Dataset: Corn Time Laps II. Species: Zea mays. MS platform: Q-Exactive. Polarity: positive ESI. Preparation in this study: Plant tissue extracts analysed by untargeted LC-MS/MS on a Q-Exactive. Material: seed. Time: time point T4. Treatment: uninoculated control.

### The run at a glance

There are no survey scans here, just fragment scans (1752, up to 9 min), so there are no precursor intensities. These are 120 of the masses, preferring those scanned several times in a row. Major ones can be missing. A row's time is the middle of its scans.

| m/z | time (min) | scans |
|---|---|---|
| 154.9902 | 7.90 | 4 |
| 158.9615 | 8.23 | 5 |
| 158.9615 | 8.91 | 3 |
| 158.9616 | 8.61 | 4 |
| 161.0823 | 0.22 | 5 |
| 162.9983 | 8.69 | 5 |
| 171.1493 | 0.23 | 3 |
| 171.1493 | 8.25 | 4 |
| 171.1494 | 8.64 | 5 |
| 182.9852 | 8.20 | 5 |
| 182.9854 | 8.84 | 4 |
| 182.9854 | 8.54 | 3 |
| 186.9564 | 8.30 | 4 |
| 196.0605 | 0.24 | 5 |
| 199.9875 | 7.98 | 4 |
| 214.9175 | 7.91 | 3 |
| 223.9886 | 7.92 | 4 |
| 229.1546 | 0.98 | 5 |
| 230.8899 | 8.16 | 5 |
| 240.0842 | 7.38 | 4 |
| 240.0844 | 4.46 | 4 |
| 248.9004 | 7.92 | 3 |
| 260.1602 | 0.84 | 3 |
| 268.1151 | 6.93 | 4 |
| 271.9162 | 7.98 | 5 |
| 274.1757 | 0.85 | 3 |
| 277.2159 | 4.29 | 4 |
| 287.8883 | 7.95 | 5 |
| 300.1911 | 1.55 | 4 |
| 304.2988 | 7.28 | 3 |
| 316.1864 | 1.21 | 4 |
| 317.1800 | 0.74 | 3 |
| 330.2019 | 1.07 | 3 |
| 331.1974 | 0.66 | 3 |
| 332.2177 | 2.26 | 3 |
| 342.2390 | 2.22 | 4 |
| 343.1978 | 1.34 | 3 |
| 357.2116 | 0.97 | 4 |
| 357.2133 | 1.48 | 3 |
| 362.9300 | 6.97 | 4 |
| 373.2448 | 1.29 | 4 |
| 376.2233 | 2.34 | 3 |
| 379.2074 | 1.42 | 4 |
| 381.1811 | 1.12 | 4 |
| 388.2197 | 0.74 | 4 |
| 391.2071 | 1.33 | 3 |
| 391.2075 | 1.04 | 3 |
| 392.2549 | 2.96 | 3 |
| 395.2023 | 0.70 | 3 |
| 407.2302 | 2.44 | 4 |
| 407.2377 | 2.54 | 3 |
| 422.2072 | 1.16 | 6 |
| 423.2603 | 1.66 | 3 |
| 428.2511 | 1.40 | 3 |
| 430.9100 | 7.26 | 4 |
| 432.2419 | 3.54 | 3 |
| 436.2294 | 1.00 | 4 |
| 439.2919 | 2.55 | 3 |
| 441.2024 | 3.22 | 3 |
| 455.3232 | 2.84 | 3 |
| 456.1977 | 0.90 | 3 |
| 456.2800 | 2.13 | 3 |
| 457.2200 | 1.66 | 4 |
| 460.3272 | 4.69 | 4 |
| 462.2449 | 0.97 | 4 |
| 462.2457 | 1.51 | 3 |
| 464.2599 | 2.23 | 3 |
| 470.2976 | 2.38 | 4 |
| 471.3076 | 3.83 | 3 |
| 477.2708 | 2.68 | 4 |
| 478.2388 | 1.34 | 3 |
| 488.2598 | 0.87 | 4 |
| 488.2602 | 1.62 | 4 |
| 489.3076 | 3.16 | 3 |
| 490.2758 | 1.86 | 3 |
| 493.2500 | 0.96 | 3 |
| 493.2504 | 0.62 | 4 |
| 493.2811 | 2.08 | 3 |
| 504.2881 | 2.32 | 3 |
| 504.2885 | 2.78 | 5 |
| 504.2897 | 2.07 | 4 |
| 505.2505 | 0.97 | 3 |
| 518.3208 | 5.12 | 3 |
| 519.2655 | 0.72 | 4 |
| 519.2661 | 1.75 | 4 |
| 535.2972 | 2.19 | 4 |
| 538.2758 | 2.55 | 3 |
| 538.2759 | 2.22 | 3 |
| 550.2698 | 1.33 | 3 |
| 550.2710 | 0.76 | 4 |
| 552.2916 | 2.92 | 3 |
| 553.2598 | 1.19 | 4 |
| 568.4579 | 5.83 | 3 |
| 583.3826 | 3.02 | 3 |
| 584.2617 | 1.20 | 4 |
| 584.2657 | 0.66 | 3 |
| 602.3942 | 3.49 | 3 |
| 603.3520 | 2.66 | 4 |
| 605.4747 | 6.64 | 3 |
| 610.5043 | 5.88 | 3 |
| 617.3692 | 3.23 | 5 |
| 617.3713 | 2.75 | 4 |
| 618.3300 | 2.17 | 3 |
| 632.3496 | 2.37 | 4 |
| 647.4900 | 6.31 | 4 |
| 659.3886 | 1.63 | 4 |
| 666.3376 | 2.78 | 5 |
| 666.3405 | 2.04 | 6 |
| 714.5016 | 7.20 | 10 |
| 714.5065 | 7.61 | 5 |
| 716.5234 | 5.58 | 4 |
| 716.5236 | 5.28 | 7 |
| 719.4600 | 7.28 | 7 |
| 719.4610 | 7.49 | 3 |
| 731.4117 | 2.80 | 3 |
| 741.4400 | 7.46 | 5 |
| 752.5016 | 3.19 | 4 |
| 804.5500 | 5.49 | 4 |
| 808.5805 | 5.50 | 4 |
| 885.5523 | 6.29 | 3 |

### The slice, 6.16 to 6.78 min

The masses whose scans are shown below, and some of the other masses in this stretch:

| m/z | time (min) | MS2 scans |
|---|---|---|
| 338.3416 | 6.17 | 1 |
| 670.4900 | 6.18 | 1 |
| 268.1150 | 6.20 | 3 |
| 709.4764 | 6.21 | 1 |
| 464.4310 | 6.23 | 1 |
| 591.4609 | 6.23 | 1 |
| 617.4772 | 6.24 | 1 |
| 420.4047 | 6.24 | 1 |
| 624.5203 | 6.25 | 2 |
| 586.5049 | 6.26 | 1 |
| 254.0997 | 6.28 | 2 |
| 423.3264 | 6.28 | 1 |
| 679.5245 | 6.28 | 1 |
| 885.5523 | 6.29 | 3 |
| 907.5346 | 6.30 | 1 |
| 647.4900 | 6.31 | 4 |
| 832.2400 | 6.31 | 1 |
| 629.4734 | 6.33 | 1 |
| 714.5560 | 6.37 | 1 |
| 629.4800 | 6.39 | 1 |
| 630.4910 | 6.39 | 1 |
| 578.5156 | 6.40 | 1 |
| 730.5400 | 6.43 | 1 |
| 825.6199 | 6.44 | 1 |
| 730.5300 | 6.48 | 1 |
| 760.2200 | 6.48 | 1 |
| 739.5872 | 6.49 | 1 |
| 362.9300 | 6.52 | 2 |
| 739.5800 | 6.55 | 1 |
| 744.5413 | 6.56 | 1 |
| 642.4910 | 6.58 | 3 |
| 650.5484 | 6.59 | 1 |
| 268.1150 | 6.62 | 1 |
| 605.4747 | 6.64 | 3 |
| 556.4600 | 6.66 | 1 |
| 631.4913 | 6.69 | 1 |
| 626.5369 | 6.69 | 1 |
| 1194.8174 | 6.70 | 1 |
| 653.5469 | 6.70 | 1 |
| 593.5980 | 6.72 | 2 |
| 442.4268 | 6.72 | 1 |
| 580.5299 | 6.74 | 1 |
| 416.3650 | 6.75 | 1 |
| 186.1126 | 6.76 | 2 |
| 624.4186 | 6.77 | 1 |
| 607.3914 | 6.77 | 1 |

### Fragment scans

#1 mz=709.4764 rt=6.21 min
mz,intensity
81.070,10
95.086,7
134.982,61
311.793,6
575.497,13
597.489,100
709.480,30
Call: Likely formula C38H71O8P ([M+Na]+, ion C38H71NaO8P+).

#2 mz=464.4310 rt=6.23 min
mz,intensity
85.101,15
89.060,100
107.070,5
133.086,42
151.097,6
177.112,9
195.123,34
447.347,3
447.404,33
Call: Tentatively 2-[2-[2-(2-octadecoxyethoxy)ethoxy]ethoxy]ethanol, CCCCCCCCCCCCCCCCCCOCCOCCOCCOCCO or a related isomer (C26H54O5, [M+NH4]+). Likely class: Organooxygen compounds.
Peak assignments: 85.101 C6H13+; 107.070 C4H11O3+; 151.097 C6H15O4+; 195.123 C8H19O5+; 447.404 C26H55O5+ loss of NH3

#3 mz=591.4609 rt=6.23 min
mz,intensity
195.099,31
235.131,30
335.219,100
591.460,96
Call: Ion formula probably C34H64NaO6+. Another ion of the same compound would help confirm this.
Peak assignments: 195.099 C9H16NaO3+; 235.131 C12H20NaO3+; 335.219 C18H32NaO4+; 591.460 precursor

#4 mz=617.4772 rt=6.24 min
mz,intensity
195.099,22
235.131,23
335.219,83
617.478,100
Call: Likely formula C36H66O6 ([M+Na]+, ion C36H66NaO6+). Likely class: Fatty Acyls.
Peak assignments: 195.099 C9H16NaO3+; 235.131 C12H20NaO3+; 335.219 C18H32NaO4+; 617.478 precursor

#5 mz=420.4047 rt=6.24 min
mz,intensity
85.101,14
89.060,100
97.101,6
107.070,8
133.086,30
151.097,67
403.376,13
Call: Tentatively 2-[2-(2-octadecoxyethoxy)ethoxy]ethanol, CCCCCCCCCCCCCCCCCCOCCOCCOCCO or a related isomer (C24H50O4, [M+NH4]+). Likely class: Organooxygen compounds.
Peak assignments: 85.101 C6H13+; 97.101 C7H13+; 107.070 C4H11O3+; 151.097 C6H15O4+; 403.376 C24H51O4+ loss of NH3

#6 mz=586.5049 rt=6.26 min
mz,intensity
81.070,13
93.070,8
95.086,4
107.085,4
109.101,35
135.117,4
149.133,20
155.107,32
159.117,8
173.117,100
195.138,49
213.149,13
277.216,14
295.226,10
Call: Likely formula C34H64O6 ([M+NH4]+, ion C34H68NO6+). A better scan would help confirm this.
Peak assignments: 81.070 C6H9+; 93.070 C7H9+; 95.086 C7H11+; 109.101 C8H13+; 135.117 C10H15+; 149.133 C11H17+; 155.107 C9H15O2+; 159.117 C12H15+; 173.117 C9H17O3+; 195.138 C12H19O2+; 213.149 C12H21O3+; 277.216 C18H29O2+; 295.226 C18H31O3+

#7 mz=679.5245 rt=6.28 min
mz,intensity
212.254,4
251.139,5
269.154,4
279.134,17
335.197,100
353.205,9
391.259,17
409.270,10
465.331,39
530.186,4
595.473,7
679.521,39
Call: Candidate ion formulas, none certain: C39H71N2O7+, score 0.21. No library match.

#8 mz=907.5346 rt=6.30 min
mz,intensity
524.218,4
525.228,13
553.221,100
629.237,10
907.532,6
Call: Ion formula probably C55H72N4NaO6+.

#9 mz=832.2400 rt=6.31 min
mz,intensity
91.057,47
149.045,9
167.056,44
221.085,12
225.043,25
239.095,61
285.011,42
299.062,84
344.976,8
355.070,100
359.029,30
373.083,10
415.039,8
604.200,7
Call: Reads as siloxane background ion.

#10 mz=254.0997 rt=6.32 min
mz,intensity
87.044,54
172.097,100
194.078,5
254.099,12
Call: [M+Na]+ of C10H17NO5; best candidate, uncertain: 2-[acetyl(2-acetyloxyethyl)amino]ethyl acetate, CC(=O)OCCN(CCOC(C)=O)C(C)=O. Likely class: Carboxylic acids and derivatives.
Peak assignments: 87.044 C4H7O2+; 172.097 C8H14NO3+ loss of C2H3NaO2; 194.078 C8H13NNaO3+ loss of C2H4O2; 254.099 precursor
Ranked candidates for C10H17NO5 [M+Na]+: 2-[acetyl(2-acetyloxyethyl)amino]ethyl acetate, CC(=O)OCCN(CCOC(C)=O)C(C)=O 65%; other 35%

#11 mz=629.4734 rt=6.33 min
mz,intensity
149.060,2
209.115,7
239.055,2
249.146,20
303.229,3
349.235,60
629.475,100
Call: Likely formula C37H66O6 ([M+Na]+, ion C37H66NaO6+). Another ion of the same compound would help confirm this.
Peak assignments: 209.115 C10H18NaO3+; 249.146 C13H22NaO3+; 303.229 C18H32NaO2+; 349.235 C19H34NaO4+; 629.475 precursor

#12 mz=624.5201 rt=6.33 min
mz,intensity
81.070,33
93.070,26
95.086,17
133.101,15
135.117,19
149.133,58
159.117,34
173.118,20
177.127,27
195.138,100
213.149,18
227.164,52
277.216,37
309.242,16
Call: Comes out with scan 11, and the two masses fit one molecule, C37H66O6, as [M+Na]+ there and [M+NH4]+ here. That would make the ion C37H70NO6+.
Peak assignments: 81.070 C6H9+; 93.070 C7H9+; 95.086 C7H11+; 133.101 C10H13+; 135.117 C10H15+; 149.133 C11H17+; 159.117 C12H15+; 173.118 C9H17O3+; 177.127 C12H17O+; 195.138 C12H19O2+; 213.149 C12H21O3+; 227.164 C13H23O3+; 277.216 C18H29O2+; 309.242 C19H33O3+

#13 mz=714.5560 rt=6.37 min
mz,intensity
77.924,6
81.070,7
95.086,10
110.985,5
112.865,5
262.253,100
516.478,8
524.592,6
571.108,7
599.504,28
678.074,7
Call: Low-mass fragments fit 95.086 C7H11+, 81.070 C6H9+. Candidate ion formulas, none certain: C42H78NNaO4P+, score 0.20; C44H77NO4P+, score 0.14. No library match.

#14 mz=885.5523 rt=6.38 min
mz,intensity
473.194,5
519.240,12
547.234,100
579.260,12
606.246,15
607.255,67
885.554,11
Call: Tentatively Pheophytin-b, C=Cc1c(C)c2cc3nc(c4c5[nH]c(cc6nc(cc1[nH]2)C(C=O)=C6CC)c(C)c5C(=O)C4C(=O)OC)C(CCC(=O)OCC=C(C)CCCC(C)CCCC(C)CCCC(C)C)C3C or a related isomer (C55H72N4O6, [M+H]+). Likely class: Tetrapyrroles and derivatives.
Peak assignments: 519.240 C32H31N4O3+; 547.234 C33H31N4O4+; 579.260 C34H35N4O5+; 606.246 C35H34N4O6+•; 607.255 C35H35N4O6+; 885.554 precursor

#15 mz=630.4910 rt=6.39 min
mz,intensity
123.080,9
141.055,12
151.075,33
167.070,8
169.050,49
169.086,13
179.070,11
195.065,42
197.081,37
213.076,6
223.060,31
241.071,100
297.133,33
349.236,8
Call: Likely formula C35H64O8 ([M+NH4]+, ion C35H68NO8+).
Peak assignments: 123.080 C8H11O+; 141.055 C7H9O3+; 151.075 C9H11O2+; 167.070 C9H11O3+; 169.050 C8H9O4+; 169.086 C9H13O3+; 179.070 C10H11O3+; 195.065 C10H11O4+; 197.081 C10H13O4+; 213.076 C10H13O5+; 223.060 C11H11O5+; 241.071 C11H13O6+; 297.133 C15H21O6+

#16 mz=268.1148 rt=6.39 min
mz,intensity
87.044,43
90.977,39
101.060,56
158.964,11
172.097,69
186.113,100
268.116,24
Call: Likely formula C11H19NO5 ([M+Na]+, ion C11H19NNaO5+). Another ion of the same compound would help confirm this.
Peak assignments: 87.044 C4H7O2+; 101.060 C5H9O2+; 172.097 C8H14NO3+ loss of C3H5NaO2; 186.113 C9H16NO3+ loss of C2H3NaO2; 268.116 precursor

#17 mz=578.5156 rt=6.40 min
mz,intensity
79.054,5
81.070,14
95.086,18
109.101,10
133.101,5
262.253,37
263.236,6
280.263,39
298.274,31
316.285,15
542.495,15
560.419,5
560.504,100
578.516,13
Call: Likely formula C36H67NO4 ([M+H]+, ion C36H68NO4+).
Peak assignments: 79.054 C6H7+; 81.070 C6H9+; 95.086 C7H11+; 109.101 C8H13+; 133.101 C10H13+; 262.253 C18H32N+; 263.236 C18H31O+; 280.263 C18H34NO+; 298.274 C18H36NO2+; 316.285 C18H38NO3+; 542.495 C36H64NO2+ loss of 2 H2O; 560.504 C36H66NO3+ loss of H2O; 578.516 precursor

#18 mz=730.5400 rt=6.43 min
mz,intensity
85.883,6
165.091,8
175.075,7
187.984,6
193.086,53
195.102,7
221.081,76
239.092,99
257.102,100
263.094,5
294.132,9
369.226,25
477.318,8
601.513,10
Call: Ion formula probably C40H77NO8P+. A better scan would help confirm this.
Peak assignments: 165.091 C10H13O2+; 175.075 C11H11O2+; 193.086 C11H13O3+; 195.102 C11H15O3+; 221.081 C12H13O4+; 239.092 C12H15O5+; 294.132 C15H20NO5+

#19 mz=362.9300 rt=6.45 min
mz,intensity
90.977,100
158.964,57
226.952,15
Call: Reads as salt cluster ion.

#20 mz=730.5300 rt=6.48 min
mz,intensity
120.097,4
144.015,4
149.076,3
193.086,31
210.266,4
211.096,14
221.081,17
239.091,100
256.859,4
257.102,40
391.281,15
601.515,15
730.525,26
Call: A weak lead: PA 37:4, C40H71O8P, [M+NH4]+. The selected precursor is its M+2 isotope peak.

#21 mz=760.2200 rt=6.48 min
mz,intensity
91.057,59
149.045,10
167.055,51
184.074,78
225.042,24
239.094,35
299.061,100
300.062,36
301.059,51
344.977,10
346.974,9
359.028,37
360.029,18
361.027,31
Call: Formula: undetermined. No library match.

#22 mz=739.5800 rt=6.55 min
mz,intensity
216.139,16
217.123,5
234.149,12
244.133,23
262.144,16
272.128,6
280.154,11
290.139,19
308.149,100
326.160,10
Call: Candidate ion formulas, none certain: C42H79N2O8+, score 0.14. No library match.

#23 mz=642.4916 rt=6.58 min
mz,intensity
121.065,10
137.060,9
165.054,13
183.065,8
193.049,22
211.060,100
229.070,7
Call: Tentatively 4,6-bis(tridecoxycarbonyl)cyclohexane-1,3-dicarboxylic acid, CCCCCCCCCCCCCOC(=O)C1CC(C(=O)OCCCCCCCCCCCCC)C(C(=O)O)CC1C(=O)O or a related isomer (C36H64O8, [M+NH4]+).
Peak assignments: 121.065 C8H9O+; 137.060 C8H9O2+; 165.054 C9H9O3+; 183.065 C9H11O4+; 193.049 C10H9O4+; 211.060 C10H11O5+; 229.070 C10H13O6+

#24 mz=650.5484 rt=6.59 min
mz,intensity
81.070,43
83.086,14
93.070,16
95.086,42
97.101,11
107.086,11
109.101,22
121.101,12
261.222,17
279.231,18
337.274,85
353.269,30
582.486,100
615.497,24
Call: Losses from the precursor: C5H8 to 582.486. Low-mass fragments fit 121.101 C9H13+, 109.101 C8H13+, 107.086 C8H11+, 97.101 C7H13+, 95.086 C7H11+, 93.070 C7H9+, 83.086 C6H11+, 81.070 C6H9+. Candidate ion formulas, none certain: C36H77NO6P+, score 0.16. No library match.

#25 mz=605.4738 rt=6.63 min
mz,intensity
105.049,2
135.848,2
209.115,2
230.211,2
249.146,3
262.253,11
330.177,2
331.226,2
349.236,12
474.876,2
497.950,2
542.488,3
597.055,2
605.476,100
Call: Ion formula probably C37H65O6+. A better scan would help confirm this.

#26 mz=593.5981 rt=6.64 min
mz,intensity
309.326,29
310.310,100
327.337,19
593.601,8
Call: Likely CCCCCCCCCCCCCCCCCC(=O)NCCNC(=O)CCCCCCCCCCCCCCCCC or a close isomer (C38H76N2O2, [M+H]+).
Peak assignments: 309.326 C20H41N2+; 310.310 C20H40NO+; 327.337 C20H43N2O+; 593.601 precursor

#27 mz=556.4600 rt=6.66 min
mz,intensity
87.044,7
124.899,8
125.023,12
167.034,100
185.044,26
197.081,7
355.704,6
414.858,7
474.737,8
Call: Ion formula probably C32H62NO6+.
Peak assignments: 87.044 C4H7O2+; 125.023 C6H5O3+; 167.034 C8H7O4+; 185.044 C8H9O5+; 197.081 C10H13O4+

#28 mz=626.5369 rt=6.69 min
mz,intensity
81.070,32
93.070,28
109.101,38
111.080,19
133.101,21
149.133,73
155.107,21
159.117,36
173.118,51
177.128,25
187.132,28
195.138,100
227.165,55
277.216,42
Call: Likely formula C37H68O6 ([M+NH4]+, ion C37H72NO6+).
Peak assignments: 81.070 C6H9+; 93.070 C7H9+; 109.101 C8H13+; 111.080 C7H11O+; 133.101 C10H13+; 149.133 C11H17+; 155.107 C9H15O2+; 159.117 C12H15+; 173.118 C9H17O3+; 177.128 C12H17O+; 187.132 C10H19O3+; 195.138 C12H19O2+; 227.165 C13H23O3+; 277.216 C18H29O2+

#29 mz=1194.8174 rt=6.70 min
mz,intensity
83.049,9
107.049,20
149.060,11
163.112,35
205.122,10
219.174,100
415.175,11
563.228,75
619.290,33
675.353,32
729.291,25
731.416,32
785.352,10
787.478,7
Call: Likely Antioxidant 1010, CC(C)(C)c1cc(CCC(=O)OCC(COC(=O)CCc2cc(C(C)(C)C)c(O)c(C(C)(C)C)c2)(COC(=O)CCc2cc(C(C)(C)C)c(O)c(C(C)(C)C)c2)COC(=O)CCc2cc(C(C)(C)C)c(O)c(C(C)(C)C)c2)cc(C(C)(C)C)c1O (C73H108O12, [M+NH4]+).
Peak assignments: 83.049 C5H7O+; 107.049 C7H7O+ hydroxybenzyl; 149.060 C9H9O2+; 163.112 C11H15O+; 205.122 C13H17O2+; 219.174 C15H23O+ (*Cc1cc(C(C)(C)C)c(O)c(C(C)(C)C)c1); 415.175 C23H27O7+; 675.353 C40H51O9+; 729.291 C41H45O12+; 731.416 C44H59O9+; 785.352 C45H53O12+; 787.478 C48H67O9+
Ranked candidates for C73H108O12 [M+NH4]+: Antioxidant 1010, CC(C)(C)c1cc(CCC(=O)OCC(COC(=O)CCc2cc(C(C)(C)C)c(O)c(C(C)(C)C)c2)(COC(=O)CCc2cc(C(C)(C)C)c(O)c(C(C)(C)C)c2)COC(=O)CCc2cc(C(C)(C)C)c(O)c(C(C)(C)C)c2)cc(C(C)(C)C)c1O 85%; other 15%

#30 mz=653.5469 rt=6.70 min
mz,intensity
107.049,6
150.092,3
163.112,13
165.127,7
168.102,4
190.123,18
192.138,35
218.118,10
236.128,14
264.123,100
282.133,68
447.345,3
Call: Candidate ion formulas, none certain: C38H73N2O6+, score 0.17. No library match.

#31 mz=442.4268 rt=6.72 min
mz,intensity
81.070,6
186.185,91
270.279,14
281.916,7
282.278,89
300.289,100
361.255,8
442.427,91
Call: Probably Cer 27:0;O2, C27H55NO3, as [M+H]+.
Peak assignments: 81.070 C6H9+; 186.185 C11H24NO+; 270.279 C17H36NO+; 282.278 C18H36NO+; 300.289 C18H38NO2+; 442.427 precursor

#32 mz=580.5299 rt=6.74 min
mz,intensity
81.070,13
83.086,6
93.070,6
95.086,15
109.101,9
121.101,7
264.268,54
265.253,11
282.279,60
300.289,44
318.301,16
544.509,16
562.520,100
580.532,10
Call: A weak lead: Cer 36:2;O3, C36H69NO4, [M+H]+.
Peak assignments: 81.070 C6H9+; 83.086 C6H11+; 93.070 C7H9+; 95.086 C7H11+; 109.101 C8H13+; 121.101 C9H13+; 264.268 C18H34N+; 265.253 C18H33O+; 282.279 C18H36NO+; 300.289 C18H38NO2+; 318.301 C18H40NO3+; 544.509 C36H66NO2+ loss of 2 H2O; 562.520 C36H68NO3+ loss of H2O; 580.532 precursor

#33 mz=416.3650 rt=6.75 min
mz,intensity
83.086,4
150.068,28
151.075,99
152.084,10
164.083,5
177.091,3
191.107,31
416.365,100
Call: Candidate ion formulas, none certain: C24H51NO2P+, score 0.19. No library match.

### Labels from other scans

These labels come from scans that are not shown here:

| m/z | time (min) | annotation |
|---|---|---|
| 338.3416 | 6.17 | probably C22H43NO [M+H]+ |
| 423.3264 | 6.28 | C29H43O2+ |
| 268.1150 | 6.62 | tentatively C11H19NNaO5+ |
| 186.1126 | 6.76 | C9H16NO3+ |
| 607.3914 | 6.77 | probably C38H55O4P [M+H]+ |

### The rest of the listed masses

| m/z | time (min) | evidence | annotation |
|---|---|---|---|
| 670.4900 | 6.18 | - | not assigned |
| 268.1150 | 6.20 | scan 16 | probably C11H19NO5 [M+Na]+ |
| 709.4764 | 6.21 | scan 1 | probably C38H71O8P [M+Na]+ |
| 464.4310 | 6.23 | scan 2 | tentatively 2-[2-[2-(2-octadecoxyethoxy)ethoxy]ethoxy]ethanol or an isomer, C26H54O5 [M+NH4]+, usually a lab contaminant |
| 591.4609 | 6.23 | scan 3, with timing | probably [M+Na]+ of the molecule that gives 586.5049 (C34H64O6) |
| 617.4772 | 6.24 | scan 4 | probably C36H66O6 [M+Na]+ |
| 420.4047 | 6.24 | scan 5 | tentatively 2-[2-(2-octadecoxyethoxy)ethoxy]ethanol or an isomer, C24H50O4 [M+NH4]+, usually a lab contaminant |
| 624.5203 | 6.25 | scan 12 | probably C37H66O6 [M+NH4]+ |
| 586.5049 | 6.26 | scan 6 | probably C34H64O6 [M+NH4]+ |
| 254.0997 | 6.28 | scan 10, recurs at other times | tentatively 2-[acetyl(2-acetyloxyethyl)amino]ethyl acetate, C10H17NO5 [M+Na]+, usually a lab contaminant (perhaps background, or a peak's tail) |
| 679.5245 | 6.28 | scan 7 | not assigned |
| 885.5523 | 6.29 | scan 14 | tentatively Pheophytin-b or an isomer, C55H72N4O6 [M+H]+ |
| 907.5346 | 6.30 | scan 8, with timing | probably [M+Na]+ of the molecule that gives 885.5523 (tentatively Pheophytin-b or an isomer) |
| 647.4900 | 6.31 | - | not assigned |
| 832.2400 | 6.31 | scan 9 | probably a siloxane background ion |
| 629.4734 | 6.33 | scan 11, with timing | probably [M+Na]+ of the molecule that gives 624.5203 (C37H66O6) |
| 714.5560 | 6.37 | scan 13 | not assigned |
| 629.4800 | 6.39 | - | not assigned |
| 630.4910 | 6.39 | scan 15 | probably C35H64O8 [M+NH4]+ |
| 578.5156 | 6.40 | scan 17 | probably C36H67NO4 [M+H]+ |
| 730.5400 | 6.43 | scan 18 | tentatively C40H77NO8P+ |
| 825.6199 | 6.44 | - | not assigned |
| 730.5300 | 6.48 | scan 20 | perhaps an isotope peak of C40H75NO8P+ |
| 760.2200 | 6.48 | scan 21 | not assigned |
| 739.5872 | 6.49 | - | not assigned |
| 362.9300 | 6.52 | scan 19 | probably a salt cluster ion |
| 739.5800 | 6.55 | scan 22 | not assigned |
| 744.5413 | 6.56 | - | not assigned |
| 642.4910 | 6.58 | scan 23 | tentatively 4,6-bis(tridecoxycarbonyl)cyclohexane-1,3-dicarboxylic acid or an isomer, C36H64O8 [M+NH4]+, usually a lab contaminant |
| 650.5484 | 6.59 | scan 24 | not assigned |
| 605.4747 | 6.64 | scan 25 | tentatively C37H65O6+ |
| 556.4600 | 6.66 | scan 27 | tentatively C32H62NO6+ |
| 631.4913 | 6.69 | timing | probably [M+Na]+ of the molecule that gives 626.5369 (C37H68O6) |
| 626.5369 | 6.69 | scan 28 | probably C37H68O6 [M+NH4]+ |
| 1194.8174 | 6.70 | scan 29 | likely Antioxidant 1010, C73H108O12 [M+NH4]+, usually a lab contaminant |
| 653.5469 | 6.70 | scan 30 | not assigned |
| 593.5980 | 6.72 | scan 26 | likely CCCCCCCCCCCCCCCCCC(=O)NCCNC(=O)CCCCCCCCCCCCCCCCC or an isomer, C38H76N2O2 [M+H]+, usually a lab contaminant |
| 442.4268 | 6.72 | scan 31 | likely Cer 27:0;O2, C27H55NO3 [M+H]+ |
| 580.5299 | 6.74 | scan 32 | tentatively Cer 36:2;O3, C36H69NO4 [M+H]+ |
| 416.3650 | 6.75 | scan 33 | not assigned |
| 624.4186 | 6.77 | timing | probably [M+NH4]+ of the molecule that gives 607.3914 (C38H55O4P) |

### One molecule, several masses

- At 6.25 min, 2 masses probably come from one molecule, C37H66O6: 624.5203 [M+NH4]+ and 629.4734 [M+Na]+.
- At 6.26 min, 2 masses probably come from one molecule, C34H64O6: 586.5049 [M+NH4]+ and 591.4609 [M+Na]+.
- At 6.29 min, 2 masses probably come from one molecule, tentatively Pheophytin-b or an isomer (C55H72N4O6): 885.5523 [M+H]+ and 907.5346 [M+Na]+.
- At 6.69 min, 2 masses probably come from one molecule, C37H68O6: 626.5369 [M+NH4]+ and 631.4913 [M+Na]+.
- At 6.77 min, 2 masses probably come from one molecule, C38H55O4P: 607.3914 [M+H]+ and 624.4186 [M+NH4]+.